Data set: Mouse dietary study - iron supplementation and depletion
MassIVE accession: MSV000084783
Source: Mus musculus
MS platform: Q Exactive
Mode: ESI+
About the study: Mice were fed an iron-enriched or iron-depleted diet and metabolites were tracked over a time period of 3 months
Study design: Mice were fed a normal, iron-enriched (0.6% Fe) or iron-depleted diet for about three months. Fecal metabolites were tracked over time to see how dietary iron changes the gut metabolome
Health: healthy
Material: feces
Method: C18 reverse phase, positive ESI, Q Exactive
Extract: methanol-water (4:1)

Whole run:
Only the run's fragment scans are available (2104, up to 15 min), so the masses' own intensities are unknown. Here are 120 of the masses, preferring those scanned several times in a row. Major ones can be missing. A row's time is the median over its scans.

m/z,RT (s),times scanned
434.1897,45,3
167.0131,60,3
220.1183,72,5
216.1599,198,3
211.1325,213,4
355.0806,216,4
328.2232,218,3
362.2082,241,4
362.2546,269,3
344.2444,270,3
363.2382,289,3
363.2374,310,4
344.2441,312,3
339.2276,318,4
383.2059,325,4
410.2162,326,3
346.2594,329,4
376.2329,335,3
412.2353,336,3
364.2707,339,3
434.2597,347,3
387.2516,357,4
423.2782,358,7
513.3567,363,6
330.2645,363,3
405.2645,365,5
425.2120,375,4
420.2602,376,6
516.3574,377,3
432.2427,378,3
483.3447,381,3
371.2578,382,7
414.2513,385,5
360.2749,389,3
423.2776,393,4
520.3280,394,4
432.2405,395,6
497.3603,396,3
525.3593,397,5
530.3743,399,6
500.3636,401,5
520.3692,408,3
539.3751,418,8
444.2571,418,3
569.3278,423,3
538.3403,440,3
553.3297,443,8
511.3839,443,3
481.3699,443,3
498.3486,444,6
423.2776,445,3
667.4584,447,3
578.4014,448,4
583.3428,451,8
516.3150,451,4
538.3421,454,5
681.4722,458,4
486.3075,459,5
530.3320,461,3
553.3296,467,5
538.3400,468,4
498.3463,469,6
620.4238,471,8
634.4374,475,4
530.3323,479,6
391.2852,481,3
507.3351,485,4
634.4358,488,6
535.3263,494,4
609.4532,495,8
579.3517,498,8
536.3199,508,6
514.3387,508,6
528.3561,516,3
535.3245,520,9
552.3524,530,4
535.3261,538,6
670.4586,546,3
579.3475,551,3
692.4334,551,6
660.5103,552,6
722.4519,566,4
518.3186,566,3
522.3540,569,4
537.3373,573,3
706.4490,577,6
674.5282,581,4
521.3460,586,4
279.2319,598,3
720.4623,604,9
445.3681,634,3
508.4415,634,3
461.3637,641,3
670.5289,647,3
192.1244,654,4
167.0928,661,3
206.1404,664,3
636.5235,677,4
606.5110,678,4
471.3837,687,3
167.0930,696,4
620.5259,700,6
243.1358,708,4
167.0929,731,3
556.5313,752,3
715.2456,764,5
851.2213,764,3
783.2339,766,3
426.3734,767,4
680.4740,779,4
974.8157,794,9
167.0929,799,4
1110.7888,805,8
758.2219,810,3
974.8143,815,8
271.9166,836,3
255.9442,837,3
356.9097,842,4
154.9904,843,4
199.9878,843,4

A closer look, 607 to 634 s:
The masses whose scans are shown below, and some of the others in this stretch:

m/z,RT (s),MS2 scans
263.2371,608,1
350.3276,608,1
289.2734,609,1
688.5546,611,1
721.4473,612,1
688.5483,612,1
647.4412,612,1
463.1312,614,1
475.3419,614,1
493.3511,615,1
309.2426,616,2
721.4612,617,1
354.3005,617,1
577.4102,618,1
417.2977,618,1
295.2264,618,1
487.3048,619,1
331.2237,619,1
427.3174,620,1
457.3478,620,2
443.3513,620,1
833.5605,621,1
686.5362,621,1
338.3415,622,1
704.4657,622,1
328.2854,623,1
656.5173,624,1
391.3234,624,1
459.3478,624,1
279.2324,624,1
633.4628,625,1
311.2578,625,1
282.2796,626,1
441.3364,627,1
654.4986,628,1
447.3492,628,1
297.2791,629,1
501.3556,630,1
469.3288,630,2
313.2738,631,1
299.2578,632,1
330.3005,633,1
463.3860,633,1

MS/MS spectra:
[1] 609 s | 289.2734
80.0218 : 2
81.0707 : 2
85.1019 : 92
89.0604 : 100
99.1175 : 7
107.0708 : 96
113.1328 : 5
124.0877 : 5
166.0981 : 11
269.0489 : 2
Fragments: 113.1328 C8H17+, 107.0708 C4H11O3+, 99.1175 C7H15+, 85.1019 C6H13+. C17H37O3+; most likely C17H36O3 as [M+H]+. No structure assigned.

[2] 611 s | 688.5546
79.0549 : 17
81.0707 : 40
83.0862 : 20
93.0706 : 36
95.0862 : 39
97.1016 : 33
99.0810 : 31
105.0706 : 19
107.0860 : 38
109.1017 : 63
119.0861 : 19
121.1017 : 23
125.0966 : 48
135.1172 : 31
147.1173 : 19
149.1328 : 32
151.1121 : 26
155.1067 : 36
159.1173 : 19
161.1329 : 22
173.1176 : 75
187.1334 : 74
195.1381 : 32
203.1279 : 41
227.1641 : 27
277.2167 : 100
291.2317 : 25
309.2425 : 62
Small ions: 125.0966 C8H13O+, 109.1017 C8H13+, 107.0860 C8H11+, 95.0862 C7H11+, 81.0707 C6H9+. Tentative formulas, best first: C42H74NO6+ 0.24. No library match.

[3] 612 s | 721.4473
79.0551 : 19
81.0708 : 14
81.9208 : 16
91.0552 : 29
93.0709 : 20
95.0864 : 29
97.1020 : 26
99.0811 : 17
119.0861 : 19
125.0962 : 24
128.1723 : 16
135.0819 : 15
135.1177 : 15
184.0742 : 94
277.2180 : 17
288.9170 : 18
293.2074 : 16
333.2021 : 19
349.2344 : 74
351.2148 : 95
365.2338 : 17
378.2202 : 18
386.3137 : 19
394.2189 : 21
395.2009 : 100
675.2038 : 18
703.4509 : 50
Small ions: 97.1020 C7H13+, 95.0864 C7H11+, 93.0709 C7H9+, 91.0552 C7H7+, 79.0551 C6H7+. Possible markers: 91.0552 (benzyl or tropylium). No confident formula. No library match.

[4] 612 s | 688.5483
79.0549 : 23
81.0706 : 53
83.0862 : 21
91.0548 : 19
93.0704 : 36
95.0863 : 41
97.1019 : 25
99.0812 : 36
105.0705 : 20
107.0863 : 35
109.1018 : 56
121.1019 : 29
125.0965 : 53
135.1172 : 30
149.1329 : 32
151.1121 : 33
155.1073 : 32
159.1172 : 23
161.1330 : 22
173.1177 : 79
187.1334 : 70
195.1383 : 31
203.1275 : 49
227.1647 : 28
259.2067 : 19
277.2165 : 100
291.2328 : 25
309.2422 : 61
Small ions: 125.0965 C8H13O+, 109.1018 C8H13+, 95.0863 C7H11+, 93.0704 C7H9+, 81.0706 C6H9+. Tentative formulas, best first: C42H74NO6+ 0.27. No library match.

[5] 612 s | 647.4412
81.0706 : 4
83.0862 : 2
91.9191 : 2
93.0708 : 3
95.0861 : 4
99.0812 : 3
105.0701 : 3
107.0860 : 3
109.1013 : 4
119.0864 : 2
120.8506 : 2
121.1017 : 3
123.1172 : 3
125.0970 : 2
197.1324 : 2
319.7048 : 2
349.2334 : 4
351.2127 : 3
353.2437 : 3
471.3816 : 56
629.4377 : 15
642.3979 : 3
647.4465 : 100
Small ions: 121.1017 C9H13+, 109.1013 C8H13+, 99.0812 C6H11O+, 95.0861 C7H11+, 81.0706 C6H9+. No confident formula. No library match.

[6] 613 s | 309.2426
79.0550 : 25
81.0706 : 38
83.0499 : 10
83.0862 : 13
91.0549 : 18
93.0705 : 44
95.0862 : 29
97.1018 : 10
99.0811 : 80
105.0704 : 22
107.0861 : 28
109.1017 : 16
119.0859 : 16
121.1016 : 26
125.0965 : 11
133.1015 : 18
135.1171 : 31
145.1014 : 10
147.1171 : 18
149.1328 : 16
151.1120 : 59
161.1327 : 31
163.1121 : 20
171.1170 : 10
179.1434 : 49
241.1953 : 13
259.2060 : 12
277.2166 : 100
Fragment formulas: 277.2166 C18H29O2+, 99.0811 C6H11O+. Composition C19H33O3+; not identified further. Class: Fatty Acyls.

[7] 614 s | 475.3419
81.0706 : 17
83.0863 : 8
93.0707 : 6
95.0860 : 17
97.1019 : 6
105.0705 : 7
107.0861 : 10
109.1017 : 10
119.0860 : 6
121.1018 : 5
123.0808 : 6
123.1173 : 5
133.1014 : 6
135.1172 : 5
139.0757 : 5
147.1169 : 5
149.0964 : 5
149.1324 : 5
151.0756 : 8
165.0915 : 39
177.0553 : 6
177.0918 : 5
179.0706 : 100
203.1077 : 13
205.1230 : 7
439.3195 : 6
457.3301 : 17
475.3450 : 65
Best ion formula, uncertain: C29H47O5+. This ion alone may not settle the call.

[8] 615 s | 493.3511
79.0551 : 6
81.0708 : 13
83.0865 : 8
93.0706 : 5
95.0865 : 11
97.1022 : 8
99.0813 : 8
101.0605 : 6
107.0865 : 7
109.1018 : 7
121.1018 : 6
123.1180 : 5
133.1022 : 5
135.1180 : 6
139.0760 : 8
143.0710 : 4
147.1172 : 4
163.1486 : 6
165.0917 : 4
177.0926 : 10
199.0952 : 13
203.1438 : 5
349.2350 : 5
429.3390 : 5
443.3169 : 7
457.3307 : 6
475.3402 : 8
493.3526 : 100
Precursor loses H2O to 475.3402, 2 H2O to 457.3307. Best ion formula, uncertain: C27H50NaO6+.

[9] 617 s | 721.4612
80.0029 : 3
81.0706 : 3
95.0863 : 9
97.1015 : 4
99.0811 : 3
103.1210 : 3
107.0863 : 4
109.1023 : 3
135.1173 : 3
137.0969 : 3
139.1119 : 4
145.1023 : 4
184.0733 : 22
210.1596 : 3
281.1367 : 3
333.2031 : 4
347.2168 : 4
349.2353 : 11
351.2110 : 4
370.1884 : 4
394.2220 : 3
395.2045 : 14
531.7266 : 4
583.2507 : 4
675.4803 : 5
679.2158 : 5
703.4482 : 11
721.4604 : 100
Small ions: 145.1023 C11H13+, 137.0969 C9H13O+, 107.0863 C8H11+, 97.1015 C7H13+, 95.0863 C7H11+. No confident formula. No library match.

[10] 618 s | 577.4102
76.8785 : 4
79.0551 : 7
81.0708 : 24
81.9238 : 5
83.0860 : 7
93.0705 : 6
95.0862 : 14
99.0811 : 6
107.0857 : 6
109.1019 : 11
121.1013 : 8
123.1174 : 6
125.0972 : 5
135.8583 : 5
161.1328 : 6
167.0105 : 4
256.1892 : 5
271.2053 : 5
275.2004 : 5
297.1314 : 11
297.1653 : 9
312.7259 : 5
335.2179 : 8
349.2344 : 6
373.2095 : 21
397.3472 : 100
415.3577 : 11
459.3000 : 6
Precursor loses C6H10O5 to 415.3577, C6H12O6 to 397.3472. Fragment formulas: 415.3577 C28H47O2+, 397.3472 C28H45O+, 297.1653 C23H21+, 109.1019 C8H13+, 95.0862 C7H11+, 81.0708 C6H9+. Best ion formula, uncertain: C34H57O7+. Class: Steroids and steroid derivatives.
Structure candidates for C34H56O7 [M+H]+, most likely first:
  CC1CCC2C(C1)CC1C(CCC3C1CC1C3CC(O)C3CC(OC4OC(CO)C(O)C(O)C4O)CCC31C)C2C (19%)
  CC1CCC2(CC3CC4C5CCC6CC(OC7OC(CO)C(O)C(O)C7O)CCC6(C)C5CCC4(C)C3C2C)OC1 (18%)
  CC(C)C(C)CCC(C)C1CCC2C3CC=C4CC(OC5OC(CO)C(O)C(O)C5O)CCC4(C)C3C(=O)CC12C (14%)
  not listed (49%)

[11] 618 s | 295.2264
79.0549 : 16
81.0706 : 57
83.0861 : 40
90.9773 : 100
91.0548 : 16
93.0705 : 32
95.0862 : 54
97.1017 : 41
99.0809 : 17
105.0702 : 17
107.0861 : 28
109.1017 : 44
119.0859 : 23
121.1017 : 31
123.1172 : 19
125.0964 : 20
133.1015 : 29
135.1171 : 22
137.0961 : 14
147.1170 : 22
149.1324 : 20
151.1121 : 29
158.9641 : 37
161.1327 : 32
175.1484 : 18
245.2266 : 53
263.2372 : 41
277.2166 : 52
Precursor loses H2O to 277.2166. Assigned product ions: 95.0862 C7H11+, 81.0706 C6H9+. C18H31O3+; most likely C18H30O3 as [M+H]+. No structure assigned.

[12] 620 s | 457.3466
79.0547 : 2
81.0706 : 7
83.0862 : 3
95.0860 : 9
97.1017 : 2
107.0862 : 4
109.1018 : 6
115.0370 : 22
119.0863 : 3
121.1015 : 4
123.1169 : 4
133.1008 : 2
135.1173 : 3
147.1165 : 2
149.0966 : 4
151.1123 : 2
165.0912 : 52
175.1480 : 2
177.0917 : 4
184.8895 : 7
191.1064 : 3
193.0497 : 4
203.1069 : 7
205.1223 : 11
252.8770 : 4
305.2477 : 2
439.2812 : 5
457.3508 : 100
Small ions: 149.0966 C10H13O+, 123.1169 C9H15+, 109.1018 C8H13+, 95.0860 C7H11+, 81.0706 C6H9+. No confident formula. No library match.

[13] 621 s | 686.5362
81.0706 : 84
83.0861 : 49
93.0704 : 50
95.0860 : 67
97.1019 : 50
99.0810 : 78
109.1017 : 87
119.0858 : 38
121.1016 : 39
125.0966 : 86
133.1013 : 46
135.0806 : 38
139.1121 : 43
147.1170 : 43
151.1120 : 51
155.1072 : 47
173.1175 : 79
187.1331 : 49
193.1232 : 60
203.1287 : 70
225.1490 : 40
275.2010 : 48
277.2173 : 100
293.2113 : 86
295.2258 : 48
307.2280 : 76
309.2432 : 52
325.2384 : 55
Tentative formulas, best first: C42H72NO6+ 0.81. If right, neutral C42H68O6, [M+NH4]+. If C42H72NO6+: assigned ions: 293.2113 C18H29O3+, 277.2173 C18H29O2+, 125.0966 C8H13O+, 109.1017 C8H13+. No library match.

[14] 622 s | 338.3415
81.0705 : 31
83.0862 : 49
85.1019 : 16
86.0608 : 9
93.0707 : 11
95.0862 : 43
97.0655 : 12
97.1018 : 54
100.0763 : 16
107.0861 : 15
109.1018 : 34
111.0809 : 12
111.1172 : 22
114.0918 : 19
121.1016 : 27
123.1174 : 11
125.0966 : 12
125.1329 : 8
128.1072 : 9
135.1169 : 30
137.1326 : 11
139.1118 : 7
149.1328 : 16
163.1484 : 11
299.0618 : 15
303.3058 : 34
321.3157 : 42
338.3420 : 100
Precursor loses NH3 to 321.3157, H2O + NH3 to 303.3058. Assigned product ions: 97.1018 C7H13+, 83.0862 C6H11+. C22H44NO+; most likely C22H43NO as [M+H]+. No structure assigned. Class: Fatty Acyls.

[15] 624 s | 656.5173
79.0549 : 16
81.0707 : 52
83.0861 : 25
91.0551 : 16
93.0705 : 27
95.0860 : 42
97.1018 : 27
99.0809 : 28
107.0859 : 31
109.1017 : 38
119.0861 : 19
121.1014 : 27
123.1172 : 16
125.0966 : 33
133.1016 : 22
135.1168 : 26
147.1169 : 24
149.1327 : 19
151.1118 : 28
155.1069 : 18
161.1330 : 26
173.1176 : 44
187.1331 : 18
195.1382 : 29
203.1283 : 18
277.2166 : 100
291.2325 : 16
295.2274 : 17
Small ions: 125.0966 C8H13O+, 109.1017 C8H13+, 107.0859 C8H11+, 95.0860 C7H11+, 81.0707 C6H9+. Tentative formulas, best first: C41H71NO3P+ 0.09. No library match.

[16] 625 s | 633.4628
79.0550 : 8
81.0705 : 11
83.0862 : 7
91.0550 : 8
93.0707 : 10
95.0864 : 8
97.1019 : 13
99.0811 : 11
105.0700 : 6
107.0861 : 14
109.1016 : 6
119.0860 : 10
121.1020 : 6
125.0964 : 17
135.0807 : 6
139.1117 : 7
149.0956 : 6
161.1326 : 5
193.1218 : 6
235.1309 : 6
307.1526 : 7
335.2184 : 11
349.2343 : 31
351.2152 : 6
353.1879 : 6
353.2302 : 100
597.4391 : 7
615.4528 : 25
Precursor loses H2O to 615.4528. Small ions: 119.0860 C9H11+, 107.0861 C8H11+, 99.0811 C6H11O+, 97.1019 C7H13+, 81.0705 C6H9+. No confident formula. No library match.

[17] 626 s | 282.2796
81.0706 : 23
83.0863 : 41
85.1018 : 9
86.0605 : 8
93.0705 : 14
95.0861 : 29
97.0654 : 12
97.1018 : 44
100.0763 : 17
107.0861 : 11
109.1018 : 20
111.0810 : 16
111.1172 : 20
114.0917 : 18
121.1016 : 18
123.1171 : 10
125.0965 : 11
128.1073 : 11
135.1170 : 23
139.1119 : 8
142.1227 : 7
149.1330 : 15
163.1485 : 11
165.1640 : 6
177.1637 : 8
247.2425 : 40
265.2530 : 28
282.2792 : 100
Precursor loses NH3 to 265.2530, H2O + NH3 to 247.2425. Assigned ions: 247.2425 C18H31+, 97.1018 C7H13+, 95.0861 C7H11+, 83.0863 C6H11+. Tentatively the lipid FA 18:1 amide (C18H35NO, [M+H]+).

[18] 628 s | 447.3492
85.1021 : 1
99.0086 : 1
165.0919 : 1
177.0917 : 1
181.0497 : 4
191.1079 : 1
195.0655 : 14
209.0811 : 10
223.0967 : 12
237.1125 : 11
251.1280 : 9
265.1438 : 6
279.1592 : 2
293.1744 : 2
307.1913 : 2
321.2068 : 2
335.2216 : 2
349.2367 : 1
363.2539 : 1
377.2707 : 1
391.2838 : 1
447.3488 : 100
Best ion formula, uncertain: C28H47O4+. A better scan would help confirm this.

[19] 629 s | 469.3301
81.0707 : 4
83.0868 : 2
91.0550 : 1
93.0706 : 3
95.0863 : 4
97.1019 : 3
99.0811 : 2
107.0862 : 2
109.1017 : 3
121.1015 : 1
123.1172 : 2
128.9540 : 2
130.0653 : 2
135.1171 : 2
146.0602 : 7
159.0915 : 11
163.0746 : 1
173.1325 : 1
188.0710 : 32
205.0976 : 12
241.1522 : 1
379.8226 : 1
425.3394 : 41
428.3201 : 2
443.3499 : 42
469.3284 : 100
Small ions: 159.0915 C10H11N2+, 109.1017 C8H13+, 97.1019 C7H13+, 95.0863 C7H11+, 81.0707 C6H9+. Possible markers: 159.0915 (tryptophan immonium). No confident formula. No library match.

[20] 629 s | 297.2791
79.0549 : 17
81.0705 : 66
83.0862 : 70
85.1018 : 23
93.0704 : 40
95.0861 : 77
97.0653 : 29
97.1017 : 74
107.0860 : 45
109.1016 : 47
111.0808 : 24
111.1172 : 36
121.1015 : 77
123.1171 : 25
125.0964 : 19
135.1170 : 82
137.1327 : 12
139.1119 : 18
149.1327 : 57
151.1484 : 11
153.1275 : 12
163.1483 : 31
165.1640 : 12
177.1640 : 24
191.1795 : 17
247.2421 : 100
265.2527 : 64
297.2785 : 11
Precursor loses CH4O to 265.2527. Peaks explained: 247.2421 C18H31+, 135.1170 C10H15+. C19H37O2+; most likely C19H36O2 as [M+H]+. No structure assigned. Class: Fatty Acyls.

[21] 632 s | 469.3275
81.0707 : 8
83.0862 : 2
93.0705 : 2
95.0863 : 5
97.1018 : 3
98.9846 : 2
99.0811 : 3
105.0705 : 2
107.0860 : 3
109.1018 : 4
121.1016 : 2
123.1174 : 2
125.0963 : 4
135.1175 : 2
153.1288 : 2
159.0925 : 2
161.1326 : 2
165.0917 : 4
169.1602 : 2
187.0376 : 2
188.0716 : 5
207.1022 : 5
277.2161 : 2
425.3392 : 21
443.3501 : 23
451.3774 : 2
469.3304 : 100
Precursor loses CO2 to 425.3392. Small ions: 109.1018 C8H13+, 107.0860 C8H11+, 97.1018 C7H13+, 95.0863 C7H11+, 81.0707 C6H9+. No confident formula. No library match.

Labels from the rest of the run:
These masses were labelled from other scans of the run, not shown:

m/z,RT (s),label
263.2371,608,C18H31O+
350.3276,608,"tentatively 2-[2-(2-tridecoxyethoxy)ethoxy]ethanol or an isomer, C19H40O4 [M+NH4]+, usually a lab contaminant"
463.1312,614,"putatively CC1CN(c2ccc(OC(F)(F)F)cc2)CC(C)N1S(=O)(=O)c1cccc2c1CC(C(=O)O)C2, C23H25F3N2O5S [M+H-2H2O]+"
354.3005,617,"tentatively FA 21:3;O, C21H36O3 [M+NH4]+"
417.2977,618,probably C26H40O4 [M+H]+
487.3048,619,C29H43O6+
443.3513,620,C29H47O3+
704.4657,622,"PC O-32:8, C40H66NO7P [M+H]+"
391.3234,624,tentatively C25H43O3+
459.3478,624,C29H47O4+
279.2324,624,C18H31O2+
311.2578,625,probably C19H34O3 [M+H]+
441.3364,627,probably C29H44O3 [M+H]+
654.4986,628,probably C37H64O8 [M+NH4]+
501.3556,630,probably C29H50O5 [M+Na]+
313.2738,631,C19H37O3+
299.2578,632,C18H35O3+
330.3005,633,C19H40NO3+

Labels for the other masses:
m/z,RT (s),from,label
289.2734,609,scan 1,probably C17H36O3 [M+H]+
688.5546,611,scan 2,no label
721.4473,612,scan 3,no label
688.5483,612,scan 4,no label
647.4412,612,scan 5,no label
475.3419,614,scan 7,tentatively C29H47O5+
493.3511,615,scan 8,tentatively C27H50NaO6+
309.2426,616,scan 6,C19H33O3+
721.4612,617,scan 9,no label
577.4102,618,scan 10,tentatively C34H57O7+
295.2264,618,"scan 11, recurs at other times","probably C18H30O3 [M+H]+ (perhaps background, or a peak's tail)"
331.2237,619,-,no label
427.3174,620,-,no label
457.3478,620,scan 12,no label
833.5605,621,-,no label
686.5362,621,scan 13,no label
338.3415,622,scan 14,probably C22H43NO [M+H]+
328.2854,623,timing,probably [M+NH4]+ of the molecule that gives 311.2578 (C19H34O3)
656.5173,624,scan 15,no label
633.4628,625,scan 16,no label
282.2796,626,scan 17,"tentatively FA 18:1 amide, C18H35NO [M+H]+, usually a lab contaminant"
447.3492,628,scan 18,tentatively C28H47O4+
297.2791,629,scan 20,probably C19H36O2 [M+H]+
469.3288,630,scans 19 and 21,no label
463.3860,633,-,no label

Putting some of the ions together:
- At 625 s, 2 masses probably come from one molecule, C19H34O3: 311.2578 [M+H]+ and 328.2854 [M+NH4]+.